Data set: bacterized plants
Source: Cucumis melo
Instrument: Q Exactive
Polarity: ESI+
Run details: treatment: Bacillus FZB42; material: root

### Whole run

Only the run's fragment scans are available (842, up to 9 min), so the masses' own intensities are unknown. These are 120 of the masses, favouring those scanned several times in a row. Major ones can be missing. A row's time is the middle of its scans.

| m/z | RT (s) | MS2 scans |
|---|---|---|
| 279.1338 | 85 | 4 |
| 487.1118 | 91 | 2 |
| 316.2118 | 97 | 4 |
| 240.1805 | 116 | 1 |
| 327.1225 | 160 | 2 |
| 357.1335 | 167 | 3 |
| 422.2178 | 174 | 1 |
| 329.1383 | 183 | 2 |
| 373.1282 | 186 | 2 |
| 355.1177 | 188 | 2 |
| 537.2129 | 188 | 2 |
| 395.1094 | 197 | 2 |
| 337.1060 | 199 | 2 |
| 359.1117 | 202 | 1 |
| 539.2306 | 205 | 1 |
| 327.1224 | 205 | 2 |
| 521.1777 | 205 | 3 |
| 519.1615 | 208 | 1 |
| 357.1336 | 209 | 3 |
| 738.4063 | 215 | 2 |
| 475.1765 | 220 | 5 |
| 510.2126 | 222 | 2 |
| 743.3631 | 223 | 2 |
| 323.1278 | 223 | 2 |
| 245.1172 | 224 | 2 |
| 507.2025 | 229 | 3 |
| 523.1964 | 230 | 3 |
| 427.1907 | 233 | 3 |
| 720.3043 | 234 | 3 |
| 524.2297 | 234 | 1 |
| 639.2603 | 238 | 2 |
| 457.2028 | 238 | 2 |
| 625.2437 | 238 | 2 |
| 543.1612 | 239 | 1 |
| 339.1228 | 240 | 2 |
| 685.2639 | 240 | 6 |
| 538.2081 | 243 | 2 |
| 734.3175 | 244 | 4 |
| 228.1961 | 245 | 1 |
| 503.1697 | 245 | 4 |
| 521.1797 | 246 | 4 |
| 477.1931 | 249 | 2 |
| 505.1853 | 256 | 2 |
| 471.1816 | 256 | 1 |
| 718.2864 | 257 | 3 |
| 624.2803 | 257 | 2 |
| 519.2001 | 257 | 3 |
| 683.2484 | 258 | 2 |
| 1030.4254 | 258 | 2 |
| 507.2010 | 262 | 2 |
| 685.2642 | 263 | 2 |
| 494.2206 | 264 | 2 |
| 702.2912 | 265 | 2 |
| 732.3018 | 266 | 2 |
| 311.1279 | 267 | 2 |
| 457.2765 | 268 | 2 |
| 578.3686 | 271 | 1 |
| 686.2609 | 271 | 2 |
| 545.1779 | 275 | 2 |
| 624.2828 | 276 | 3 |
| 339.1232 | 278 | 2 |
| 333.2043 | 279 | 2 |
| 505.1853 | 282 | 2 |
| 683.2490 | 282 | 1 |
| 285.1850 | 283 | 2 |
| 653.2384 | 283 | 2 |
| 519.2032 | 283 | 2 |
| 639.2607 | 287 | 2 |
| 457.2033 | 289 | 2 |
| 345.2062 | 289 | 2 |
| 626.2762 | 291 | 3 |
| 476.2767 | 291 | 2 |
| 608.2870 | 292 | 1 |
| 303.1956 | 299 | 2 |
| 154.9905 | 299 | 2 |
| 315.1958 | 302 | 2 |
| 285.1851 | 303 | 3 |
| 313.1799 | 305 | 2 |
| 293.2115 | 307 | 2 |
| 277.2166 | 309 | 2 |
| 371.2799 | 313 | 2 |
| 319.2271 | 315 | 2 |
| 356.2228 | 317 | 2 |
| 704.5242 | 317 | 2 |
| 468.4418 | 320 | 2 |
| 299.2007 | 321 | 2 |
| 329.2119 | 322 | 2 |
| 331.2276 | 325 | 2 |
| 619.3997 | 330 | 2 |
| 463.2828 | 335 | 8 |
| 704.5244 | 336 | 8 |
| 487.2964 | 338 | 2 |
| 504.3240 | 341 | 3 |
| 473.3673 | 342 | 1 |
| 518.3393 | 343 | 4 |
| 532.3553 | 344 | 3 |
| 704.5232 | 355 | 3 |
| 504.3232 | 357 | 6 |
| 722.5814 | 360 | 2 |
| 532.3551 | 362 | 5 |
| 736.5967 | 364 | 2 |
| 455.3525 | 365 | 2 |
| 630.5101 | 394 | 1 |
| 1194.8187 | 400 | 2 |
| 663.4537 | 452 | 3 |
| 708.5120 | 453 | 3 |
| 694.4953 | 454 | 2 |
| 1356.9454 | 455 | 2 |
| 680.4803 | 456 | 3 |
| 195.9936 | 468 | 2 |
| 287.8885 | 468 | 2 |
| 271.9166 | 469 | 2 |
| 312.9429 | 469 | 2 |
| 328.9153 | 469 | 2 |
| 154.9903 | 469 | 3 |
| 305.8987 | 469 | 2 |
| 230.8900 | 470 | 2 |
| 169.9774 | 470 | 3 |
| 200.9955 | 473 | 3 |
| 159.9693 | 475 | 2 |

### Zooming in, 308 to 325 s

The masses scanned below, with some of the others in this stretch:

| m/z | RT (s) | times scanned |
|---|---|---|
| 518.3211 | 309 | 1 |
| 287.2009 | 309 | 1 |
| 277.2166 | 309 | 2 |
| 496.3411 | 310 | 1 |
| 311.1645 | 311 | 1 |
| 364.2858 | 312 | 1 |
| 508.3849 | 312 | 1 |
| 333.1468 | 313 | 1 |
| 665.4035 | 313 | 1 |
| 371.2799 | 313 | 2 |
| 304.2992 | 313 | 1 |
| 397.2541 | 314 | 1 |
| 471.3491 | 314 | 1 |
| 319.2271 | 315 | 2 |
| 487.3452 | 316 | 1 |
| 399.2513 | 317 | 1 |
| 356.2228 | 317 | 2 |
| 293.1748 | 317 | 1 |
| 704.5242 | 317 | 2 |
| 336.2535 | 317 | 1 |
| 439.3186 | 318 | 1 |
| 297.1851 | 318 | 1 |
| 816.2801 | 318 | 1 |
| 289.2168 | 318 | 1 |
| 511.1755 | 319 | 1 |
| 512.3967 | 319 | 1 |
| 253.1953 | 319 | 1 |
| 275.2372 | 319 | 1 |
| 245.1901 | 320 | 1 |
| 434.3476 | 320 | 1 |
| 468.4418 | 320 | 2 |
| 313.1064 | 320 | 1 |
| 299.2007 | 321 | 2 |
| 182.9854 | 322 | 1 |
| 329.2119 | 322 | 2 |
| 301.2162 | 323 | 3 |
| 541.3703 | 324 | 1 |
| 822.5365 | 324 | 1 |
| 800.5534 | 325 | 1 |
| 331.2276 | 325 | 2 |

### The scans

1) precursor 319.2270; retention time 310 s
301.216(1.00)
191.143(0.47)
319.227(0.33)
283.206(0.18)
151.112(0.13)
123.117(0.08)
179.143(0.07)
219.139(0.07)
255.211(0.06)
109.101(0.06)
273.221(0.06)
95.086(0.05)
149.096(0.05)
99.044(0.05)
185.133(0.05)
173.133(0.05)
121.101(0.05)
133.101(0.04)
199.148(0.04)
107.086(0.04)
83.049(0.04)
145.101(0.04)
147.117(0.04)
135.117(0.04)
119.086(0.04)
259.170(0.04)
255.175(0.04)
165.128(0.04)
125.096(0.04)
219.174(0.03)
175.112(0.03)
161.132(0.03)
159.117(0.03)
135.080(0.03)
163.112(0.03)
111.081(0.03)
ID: Composition C20H31O3+; not identified further. Estimated probability 1.00.
Fragment ions:
  83.049: C5H7O+
  95.086: C7H11+
  99.044: C5H7O2+
  107.086: C8H11+
  109.101: C8H13+
  119.086: C9H11+
  121.101: C9H13+
  123.117: C9H15+
  133.101: C10H13+
  135.117: C10H15+
  145.101: C11H13+
  147.117: C11H15+
  149.096: C10H13O+
  151.112: C10H15O+
  173.133: C13H17+
  179.143: C12H19O+
  185.133: C14H17+
  191.143: C13H19O+
  199.148: C15H19+
  219.139: C14H19O2+
  255.211: C19H27+ loss of CH2O2 + H2O
  273.221: C19H29O+ loss of CH2O2
  283.206: C20H27O+ loss of 2 H2O
  301.216: C20H29O2+ loss of H2O
  319.227: C20H31O3+ (precursor)

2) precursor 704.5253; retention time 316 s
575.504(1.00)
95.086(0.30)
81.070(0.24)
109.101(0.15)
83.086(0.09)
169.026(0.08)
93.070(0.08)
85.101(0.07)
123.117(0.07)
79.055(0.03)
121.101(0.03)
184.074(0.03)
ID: Composition C38H75NO8P+; not identified further. Estimated probability 1.00.
Fragment ions:
  81.070: C6H9+
  83.086: C6H11+
  85.101: C6H13+
  93.070: C7H9+
  95.086: C7H11+
  109.101: C8H13+
  123.117: C9H15+
  169.026: C4H10O5P+
  575.504: C37H67O4+

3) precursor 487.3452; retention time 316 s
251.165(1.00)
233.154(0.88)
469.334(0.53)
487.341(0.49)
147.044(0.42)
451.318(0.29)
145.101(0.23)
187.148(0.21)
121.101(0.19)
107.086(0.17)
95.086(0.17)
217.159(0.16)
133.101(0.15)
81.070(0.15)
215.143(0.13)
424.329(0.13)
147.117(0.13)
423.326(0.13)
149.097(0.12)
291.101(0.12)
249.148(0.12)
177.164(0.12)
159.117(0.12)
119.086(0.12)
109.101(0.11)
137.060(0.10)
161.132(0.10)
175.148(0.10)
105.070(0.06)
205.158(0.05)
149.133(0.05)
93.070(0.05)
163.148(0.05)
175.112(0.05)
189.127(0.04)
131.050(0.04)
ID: Ion C30H47O5+, likely [M+H]+ of C30H46O5; structure open. Estimated probability 0.85. Class: Prenol lipids.
Fragment ions:
  81.070: C6H9+
  93.070: C7H9+
  95.086: C7H11+
  105.070: C8H9+
  107.086: C8H11+
  109.101: C8H13+
  119.086: C9H11+
  121.101: C9H13+
  131.050: C9H7O+
  133.101: C10H13+
  137.060: C8H9O2+
  145.101: C11H13+
  147.044: C9H7O2+
  147.117: C11H15+
  149.097: C10H13O+
  149.133: C11H17+
  159.117: C12H15+
  161.132: C12H17+
  163.148: C12H19+
  175.112: C12H15O+
  175.148: C13H19+
  177.164: C13H21+
  187.148: C14H19+
  189.127: C13H17O+
  205.158: C14H21O+
  215.143: C15H19O+
  217.159: C15H21O+
  233.154: C15H21O2+
  249.148: C15H21O3+
  251.165: C15H23O3+
  423.326: C29H43O2+ loss of CH2O2 + H2O
  469.334: C30H45O4+ loss of H2O
  487.341: C30H47O5+ (precursor)

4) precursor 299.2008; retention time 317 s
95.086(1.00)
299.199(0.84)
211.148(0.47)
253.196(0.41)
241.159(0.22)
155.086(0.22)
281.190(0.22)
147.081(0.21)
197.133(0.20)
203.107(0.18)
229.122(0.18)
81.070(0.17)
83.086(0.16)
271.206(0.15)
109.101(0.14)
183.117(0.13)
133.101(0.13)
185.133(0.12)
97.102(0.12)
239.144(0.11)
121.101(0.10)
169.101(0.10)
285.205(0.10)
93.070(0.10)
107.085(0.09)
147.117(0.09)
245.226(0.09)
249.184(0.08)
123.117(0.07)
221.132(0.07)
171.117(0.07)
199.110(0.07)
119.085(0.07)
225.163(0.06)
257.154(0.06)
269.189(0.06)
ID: Composition C20H27O2+; not identified further. Estimated probability 1.00.
Fragment ions:
  81.070: C6H9+
  83.086: C6H11+
  93.070: C7H9+
  95.086: C7H11+
  97.102: C7H13+
  107.085: C8H11+
  109.101: C8H13+
  119.085: C9H11+
  121.101: C9H13+
  123.117: C9H15+
  133.101: C10H13+
  147.081: C10H11O+
  147.117: C11H15+
  155.086: C12H11+
  169.101: C13H13+
  171.117: C13H15+
  183.117: C14H15+
  185.133: C14H17+
  197.133: C15H17+
  203.107: C13H15O2+ loss of C7H12
  211.148: C16H19+ loss of C4H8O2
  221.132: C17H17+
  225.163: C17H21+ loss of C3H6O2
  229.122: C15H17O2+ loss of C5H10
  239.144: C17H19O+ loss of C3H8O
  241.159: C17H21O+ loss of C3H6O
  253.196: C19H25+ loss of CH2O2
  257.154: C17H21O2+ loss of C3H6
  269.189: C19H25O+ loss of CH2O
  271.206: C19H27O+ loss of CO
  281.190: C20H25O+ loss of H2O
  299.199: C20H27O2+ (precursor)

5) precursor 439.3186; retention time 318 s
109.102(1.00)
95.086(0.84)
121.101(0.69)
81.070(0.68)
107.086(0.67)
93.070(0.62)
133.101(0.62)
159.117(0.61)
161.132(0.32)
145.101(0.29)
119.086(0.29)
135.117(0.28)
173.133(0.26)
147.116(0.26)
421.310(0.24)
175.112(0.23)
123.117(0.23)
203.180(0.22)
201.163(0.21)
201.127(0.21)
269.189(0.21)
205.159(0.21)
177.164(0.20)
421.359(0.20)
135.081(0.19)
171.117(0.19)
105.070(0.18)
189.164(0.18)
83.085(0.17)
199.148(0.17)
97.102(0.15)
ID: Tentative formulas, best first: C22H48O6P+ 0.54; C24H43N2O5+ 0.30; C27H44NaO3+ 0.08. Top candidate: [M+H]+ of C22H47O6P. Assuming C22H48O6P+: assigned product ions: 421.310 C22H46O5P+, 269.189 C12H30O4P+, 205.159 C14H21O+, 203.180 C15H23+, 201.163 C15H21+, 201.127 C14H17O+, 199.148 C15H19+, 189.164 C14H21+, 177.164 C13H21+, 175.112 C12H15O+, 173.133 C13H17+, 171.117 C13H15+, 161.132 C12H17+, 159.117 C12H15+, 147.116 C11H15+, 145.101 C11H13+, 135.117 C10H15+, 135.081 C9H11O+, 133.101 C10H13+, 123.117 C9H15+, 121.101 C9H13+, 119.086 C9H11+, 109.102 C8H13+, 107.086 C8H11+, 105.070 C8H9+, 97.102 C7H13+, 95.086 C7H11+, 93.070 C7H9+, 83.085 C6H11+, 81.070 C6H9+.

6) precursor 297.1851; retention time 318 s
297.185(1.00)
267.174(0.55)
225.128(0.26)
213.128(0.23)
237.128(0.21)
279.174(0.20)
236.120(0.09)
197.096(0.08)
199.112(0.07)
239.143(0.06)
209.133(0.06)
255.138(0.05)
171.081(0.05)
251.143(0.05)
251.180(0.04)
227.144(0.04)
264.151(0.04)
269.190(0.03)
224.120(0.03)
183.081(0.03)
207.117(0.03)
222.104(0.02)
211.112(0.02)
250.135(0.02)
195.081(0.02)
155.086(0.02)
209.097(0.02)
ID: Composition C20H25O2+; not identified further. Estimated probability 1.00.
Fragment ions:
  171.081: C12H11O+
  183.081: C13H11O+
  197.096: C14H13O+
  199.112: C14H15O+ loss of C6H10O
  207.117: C16H15+ loss of C4H10O2
  209.133: C16H17+ loss of C4H8O2
  213.128: C15H17O+ loss of C5H8O
  225.128: C16H17O+ loss of C4H8O
  227.144: C16H19O+ loss of C4H6O
  236.120: C17H16O+•
  237.128: C17H17O+ loss of C3H8O
  239.143: C17H19O+ loss of C3H6O
  251.143: C18H19O+ loss of C2H6O
  251.180: C19H23+ loss of CH2O2
  255.138: C17H19O2+ loss of C3H6
  267.174: C19H23O+ loss of CH2O
  269.190: C19H25O+ loss of CO
  279.174: C20H23O+ loss of H2O
  297.185: C20H25O2+ (precursor)

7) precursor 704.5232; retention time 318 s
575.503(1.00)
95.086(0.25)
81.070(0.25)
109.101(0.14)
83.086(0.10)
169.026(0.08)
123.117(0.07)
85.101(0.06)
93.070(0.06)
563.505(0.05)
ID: Composition C38H75NO8P+; not identified further. Estimated probability 1.00.
Fragment ions:
  81.070: C6H9+
  83.086: C6H11+
  85.101: C6H13+
  93.070: C7H9+
  95.086: C7H11+
  109.101: C8H13+
  123.117: C9H15+
  169.026: C4H10O5P+
  563.505: C36H67O4+
  575.503: C37H67O4+

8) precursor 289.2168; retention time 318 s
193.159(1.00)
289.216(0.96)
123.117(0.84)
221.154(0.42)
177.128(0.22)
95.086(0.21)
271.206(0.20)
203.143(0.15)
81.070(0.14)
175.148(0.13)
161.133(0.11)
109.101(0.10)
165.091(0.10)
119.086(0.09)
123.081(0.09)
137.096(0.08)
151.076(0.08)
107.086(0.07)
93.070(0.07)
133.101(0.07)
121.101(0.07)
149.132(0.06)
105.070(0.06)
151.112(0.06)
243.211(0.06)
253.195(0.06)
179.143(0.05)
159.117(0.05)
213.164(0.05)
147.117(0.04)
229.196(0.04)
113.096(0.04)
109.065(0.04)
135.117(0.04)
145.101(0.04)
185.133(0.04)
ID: Composition C19H29O2+; not identified further. Estimated probability 1.00.
Fragment ions:
  81.070: C6H9+
  93.070: C7H9+
  95.086: C7H11+
  105.070: C8H9+
  107.086: C8H11+
  109.101: C8H13+
  113.096: C7H13O+
  119.086: C9H11+
  121.101: C9H13+
  123.081: C8H11O+
  123.117: C9H15+
  133.101: C10H13+
  137.096: C9H13O+
  147.117: C11H15+
  149.132: C11H17+
  151.076: C9H11O2+
  151.112: C10H15O+
  159.117: C12H15+
  161.133: C12H17+
  165.091: C10H13O2+
  175.148: C13H19+
  177.128: C12H17O+
  179.143: C12H19O+
  193.159: C13H21O+ loss of C6H8O
  203.143: C14H19O+ loss of C5H10O
  213.164: C16H21+ loss of C3H8O2
  221.154: C14H21O2+ loss of C5H8
  229.196: C17H25+ loss of C2H4O2
  243.211: C18H27+ loss of CH2O2
  253.195: C19H25+ loss of 2 H2O
  271.206: C19H27O+ loss of H2O
  289.216: C19H29O2+ (precursor)

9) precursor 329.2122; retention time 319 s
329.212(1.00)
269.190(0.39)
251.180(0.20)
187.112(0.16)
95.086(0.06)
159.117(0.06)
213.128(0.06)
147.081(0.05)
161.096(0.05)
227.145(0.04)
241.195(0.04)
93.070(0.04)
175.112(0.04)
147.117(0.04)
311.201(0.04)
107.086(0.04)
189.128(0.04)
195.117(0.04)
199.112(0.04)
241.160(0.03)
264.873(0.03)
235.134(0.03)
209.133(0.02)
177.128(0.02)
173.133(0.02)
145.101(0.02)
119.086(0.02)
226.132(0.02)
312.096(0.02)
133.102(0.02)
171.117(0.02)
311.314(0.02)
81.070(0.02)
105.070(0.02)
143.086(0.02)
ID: Composition C21H29O3+; not identified further. Estimated probability 1.00.
Fragment ions:
  81.070: C6H9+
  93.070: C7H9+
  95.086: C7H11+
  105.070: C8H9+
  107.086: C8H11+
  119.086: C9H11+
  133.102: C10H13+
  143.086: C11H11+
  145.101: C11H13+
  147.081: C10H11O+
  147.117: C11H15+
  159.117: C12H15+
  161.096: C11H13O+
  171.117: C13H15+
  173.133: C13H17+
  175.112: C12H15O+
  177.128: C12H17O+
  187.112: C13H15O+
  189.128: C13H17O+
  195.117: C15H15+
  199.112: C14H15O+
  209.133: C16H17+
  213.128: C15H17O+
  241.160: C17H21O+ loss of C4H8O2
  241.195: C18H25+ loss of C3H4O3
  251.180: C19H23+ loss of C2H6O3
  269.190: C19H25O+ loss of C2H4O2
  311.201: C21H27O2+ loss of H2O
  329.212: C21H29O3+ (precursor)

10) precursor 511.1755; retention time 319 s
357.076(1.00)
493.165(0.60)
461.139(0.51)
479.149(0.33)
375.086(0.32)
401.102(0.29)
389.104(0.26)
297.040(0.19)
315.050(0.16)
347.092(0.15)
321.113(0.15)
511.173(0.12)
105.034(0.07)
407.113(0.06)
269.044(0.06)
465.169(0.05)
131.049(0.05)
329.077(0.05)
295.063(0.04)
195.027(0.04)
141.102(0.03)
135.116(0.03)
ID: Ion C31H27O7+, likely [M+H]+ of C31H26O7; structure open. Estimated probability 0.93.
Fragment ions:
  105.034: C7H5O+
  131.049: C9H7O+
  269.044: C15H9O5+
  297.040: C16H9O6+
  315.050: C16H11O7+
  321.113: C20H17O4+
  347.092: C21H15O5+
  357.076: C22H13O5+
  375.086: C22H15O6+
  389.104: C23H17O6+
  401.102: C24H17O6+
  407.113: C23H19O7+
  461.139: C30H21O5+
  465.169: C30H25O5+ loss of CH2O2
  479.149: C30H23O6+ loss of CH4O
  493.165: C31H25O6+ loss of H2O
  511.173: C31H27O7+ (precursor)

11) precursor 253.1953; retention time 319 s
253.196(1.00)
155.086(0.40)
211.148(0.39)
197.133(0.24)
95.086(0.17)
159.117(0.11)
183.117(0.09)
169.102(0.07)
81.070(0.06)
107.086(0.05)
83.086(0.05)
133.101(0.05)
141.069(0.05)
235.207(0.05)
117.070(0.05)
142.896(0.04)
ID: Composition C19H25+; not identified further. Estimated probability 1.00.
Fragment ions:
  81.070: C6H9+
  83.086: C6H11+
  95.086: C7H11+
  107.086: C8H11+
  117.070: C9H9+
  133.101: C10H13+
  141.069: C11H9+
  155.086: C12H11+ loss of C7H14
  159.117: C12H15+ loss of C7H10
  169.102: C13H13+ loss of C6H12
  183.117: C14H15+ loss of C5H10
  197.133: C15H17+ loss of C4H8
  211.148: C16H19+ loss of C3H6
  253.196: C19H25+ (precursor)

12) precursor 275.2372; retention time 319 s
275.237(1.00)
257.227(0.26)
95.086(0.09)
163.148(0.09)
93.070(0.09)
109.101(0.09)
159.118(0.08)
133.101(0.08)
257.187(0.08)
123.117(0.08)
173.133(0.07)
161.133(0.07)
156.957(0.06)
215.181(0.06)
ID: Tentatively the lipid FA 19:3 (C19H32O2, [M+H-H2O]+). Estimated probability 0.53.
Fragment ions:
  93.070: C7H9+
  95.086: C7H11+
  109.101: C8H13+
  123.117: C9H15+
  133.101: C10H13+
  159.118: C12H15+
  161.133: C12H17+
  163.148: C12H19+
  173.133: C13H17+
  257.227: C19H29+ loss of H2O
  275.237: C19H31O+ (precursor)

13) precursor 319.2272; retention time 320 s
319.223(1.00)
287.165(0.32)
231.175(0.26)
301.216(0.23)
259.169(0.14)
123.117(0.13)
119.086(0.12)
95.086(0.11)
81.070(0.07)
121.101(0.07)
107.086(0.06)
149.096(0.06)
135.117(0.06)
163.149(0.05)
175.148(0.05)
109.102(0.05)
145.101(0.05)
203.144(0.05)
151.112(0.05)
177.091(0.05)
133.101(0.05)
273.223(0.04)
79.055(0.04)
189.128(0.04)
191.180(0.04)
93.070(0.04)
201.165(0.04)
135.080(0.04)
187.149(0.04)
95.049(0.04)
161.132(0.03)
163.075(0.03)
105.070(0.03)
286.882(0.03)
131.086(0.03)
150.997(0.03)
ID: Mass differences fit H2O to 301.216. Small ions: 163.149 C12H19+, 161.132 C12H17+, 151.112 C10H15O+, 149.096 C10H13O+, 145.101 C11H13+, 135.117 C10H15+, 135.080 C9H11O+, 133.101 C10H13+, 131.086 C10H11+, 123.117 C9H15+, 121.101 C9H13+, 119.086 C9H11+, 109.102 C8H13+, 107.086 C8H11+, 105.070 C8H9+, 95.086 C7H11+, 95.049 C6H7O+, 93.070 C7H9+, 81.070 C6H9+, 79.055 C6H7+.

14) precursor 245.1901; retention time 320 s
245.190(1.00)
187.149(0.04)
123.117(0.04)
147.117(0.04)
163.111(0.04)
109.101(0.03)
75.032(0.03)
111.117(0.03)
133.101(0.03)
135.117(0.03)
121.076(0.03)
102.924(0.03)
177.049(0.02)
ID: Composition C17H25O+; not identified further. Estimated probability 0.93.
Possible structures for C17H24O [M+H]+ (probability):
  CC(C=O)=CC=CC=CC=CC=CC(C)C(C)C (9%)
  CC(C=CC1=CC(C)CCC1(C)C)=CC=CC=O (7%)
  something else (84%)
Fragment ions:
  109.101: C8H13+
  111.117: C8H15+
  123.117: C9H15+
  133.101: C10H13+
  135.117: C10H15+
  147.117: C11H15+ loss of C6H10O
  163.111: C11H15O+ loss of C6H10
  187.149: C14H19+ loss of C3H6O
  245.190: C17H25O+ (precursor)

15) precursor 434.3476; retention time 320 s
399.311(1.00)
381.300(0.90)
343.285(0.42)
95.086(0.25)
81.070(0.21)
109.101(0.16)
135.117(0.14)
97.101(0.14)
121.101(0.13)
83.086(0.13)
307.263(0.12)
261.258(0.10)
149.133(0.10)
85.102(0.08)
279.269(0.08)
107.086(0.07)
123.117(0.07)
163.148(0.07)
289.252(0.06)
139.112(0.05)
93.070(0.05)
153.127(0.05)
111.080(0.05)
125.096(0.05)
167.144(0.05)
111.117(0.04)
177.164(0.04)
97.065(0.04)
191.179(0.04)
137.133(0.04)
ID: Likely the lipid MG 20:1;O2 (C23H44O6, [M+NH4]+). Estimated probability 0.84.
Fragment ions:
  81.070: C6H9+
  83.086: C6H11+
  85.102: C6H13+
  93.070: C7H9+
  95.086: C7H11+
  97.101: C7H13+
  107.086: C8H11+
  109.101: C8H13+
  111.080: C7H11O+
  111.117: C8H15+
  121.101: C9H13+
  123.117: C9H15+
  125.096: C8H13O+
  135.117: C10H15+
  139.112: C9H15O+
  149.133: C11H17+
  153.127: C10H17O+
  163.148: C12H19+
  167.144: C11H19O+
  177.164: C13H21+
  289.252: C20H33O+
  307.263: C20H35O2+
  343.285: C20H39O4+ loss of C3H9NO2
  381.300: C23H41O4+ loss of 2 H2O + NH3
  399.311: C23H43O5+ loss of H2O + NH3

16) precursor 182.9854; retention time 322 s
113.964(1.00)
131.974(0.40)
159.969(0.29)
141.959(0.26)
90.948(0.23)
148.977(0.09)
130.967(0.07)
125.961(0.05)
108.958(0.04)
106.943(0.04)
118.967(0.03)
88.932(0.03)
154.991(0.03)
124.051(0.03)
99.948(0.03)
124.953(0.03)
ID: Reads as inorganic or metal-containing ion. Estimated probability 0.80.

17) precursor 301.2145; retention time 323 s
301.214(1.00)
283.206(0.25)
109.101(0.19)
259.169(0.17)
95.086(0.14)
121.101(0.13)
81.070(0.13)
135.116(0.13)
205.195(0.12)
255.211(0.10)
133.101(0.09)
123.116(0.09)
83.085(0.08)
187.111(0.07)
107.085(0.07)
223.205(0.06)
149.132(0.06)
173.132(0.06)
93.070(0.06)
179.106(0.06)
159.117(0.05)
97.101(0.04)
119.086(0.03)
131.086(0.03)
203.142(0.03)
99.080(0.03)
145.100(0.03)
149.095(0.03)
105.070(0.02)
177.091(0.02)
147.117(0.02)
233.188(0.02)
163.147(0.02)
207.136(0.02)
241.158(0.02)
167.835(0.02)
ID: Small ions: 173.132 C13H17+, 159.117 C12H15+, 149.132 C11H17+, 147.117 C11H15+, 135.116 C10H15+, 133.101 C10H13+, 131.086 C10H11+, 123.116 C9H15+, 121.101 C9H13+, 119.086 C9H11+, 109.101 C8H13+, 107.085 C8H11+, 105.070 C8H9+, 97.101 C7H13+, 95.086 C7H11+, 93.070 C7H9+, 83.085 C6H11+, 81.070 C6H9+.

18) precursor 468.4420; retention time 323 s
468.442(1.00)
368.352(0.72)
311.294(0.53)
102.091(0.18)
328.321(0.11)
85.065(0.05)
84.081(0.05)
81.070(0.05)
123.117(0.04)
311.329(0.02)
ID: [M+H]+ of C29H57NO3; probably CCCCCCCCCCCCCCCCCC(=O)OCCN1C(C)(C)CC(O)CC1(C)C or a near isomer. Estimated probability 0.71.
Fragment ions:
  81.070: C6H9+
  84.081: C5H10N+
  85.065: C5H9O+
  102.091: C5H12NO+
  123.117: C9H15+
  311.294: C20H39O2+
  328.321: C20H42NO2+
  368.352: C23H46NO2+
  468.442: C29H58NO3+ (precursor)

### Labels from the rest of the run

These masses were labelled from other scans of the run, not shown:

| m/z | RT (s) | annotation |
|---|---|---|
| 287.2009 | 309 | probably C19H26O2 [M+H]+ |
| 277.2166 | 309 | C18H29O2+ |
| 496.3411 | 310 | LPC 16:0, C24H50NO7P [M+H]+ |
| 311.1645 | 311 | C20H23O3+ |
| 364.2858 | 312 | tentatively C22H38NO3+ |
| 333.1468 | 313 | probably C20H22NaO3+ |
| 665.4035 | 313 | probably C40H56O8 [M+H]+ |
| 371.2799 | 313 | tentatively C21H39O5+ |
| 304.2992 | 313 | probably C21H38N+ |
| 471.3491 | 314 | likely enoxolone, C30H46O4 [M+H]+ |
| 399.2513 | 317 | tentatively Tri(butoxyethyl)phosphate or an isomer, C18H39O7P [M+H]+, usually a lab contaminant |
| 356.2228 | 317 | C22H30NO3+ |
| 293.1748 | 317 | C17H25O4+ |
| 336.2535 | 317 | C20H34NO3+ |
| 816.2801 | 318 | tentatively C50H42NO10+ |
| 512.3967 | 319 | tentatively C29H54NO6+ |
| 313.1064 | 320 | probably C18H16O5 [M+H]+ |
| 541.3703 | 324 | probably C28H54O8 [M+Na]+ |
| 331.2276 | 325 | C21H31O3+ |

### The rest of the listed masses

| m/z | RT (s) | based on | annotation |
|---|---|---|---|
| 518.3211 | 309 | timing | probably [M+Na]+ of the molecule that gives 496.3411 (LPC 16:0) |
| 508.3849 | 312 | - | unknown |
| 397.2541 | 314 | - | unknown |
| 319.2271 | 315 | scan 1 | C20H31O3+ |
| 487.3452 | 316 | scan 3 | probably C30H46O5 [M+H]+ |
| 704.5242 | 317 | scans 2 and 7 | C38H75NO8P+ |
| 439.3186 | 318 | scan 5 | unknown |
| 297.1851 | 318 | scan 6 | C20H25O2+ |
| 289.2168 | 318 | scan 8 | C19H29O2+ |
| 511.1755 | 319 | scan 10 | probably C31H26O7 [M+H]+ |
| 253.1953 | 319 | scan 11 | C19H25+ |
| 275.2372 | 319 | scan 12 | tentatively FA 19:3, C19H32O2 [M+H-H2O]+ |
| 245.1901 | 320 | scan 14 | C17H25O+ |
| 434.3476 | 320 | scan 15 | likely MG 20:1;O2, C23H44O6 [M+NH4]+ |
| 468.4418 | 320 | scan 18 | likely CCCCCCCCCCCCCCCCCC(=O)OCCN1C(C)(C)CC(O)CC1(C)C or an isomer, C29H57NO3 [M+H]+, usually a lab contaminant |
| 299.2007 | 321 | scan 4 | C20H27O2+ |
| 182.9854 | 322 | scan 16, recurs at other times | probably an inorganic or metal-containing ion (perhaps background, or a peak's tail) |
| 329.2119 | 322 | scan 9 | C21H29O3+ |
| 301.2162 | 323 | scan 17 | unknown |
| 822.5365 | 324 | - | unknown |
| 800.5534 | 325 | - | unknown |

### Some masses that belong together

- At 310 s, 2 masses probably come from one molecule, LPC 16:0 (C24H50NO7P): 496.3411 [M+H]+ and 518.3211 [M+Na]+.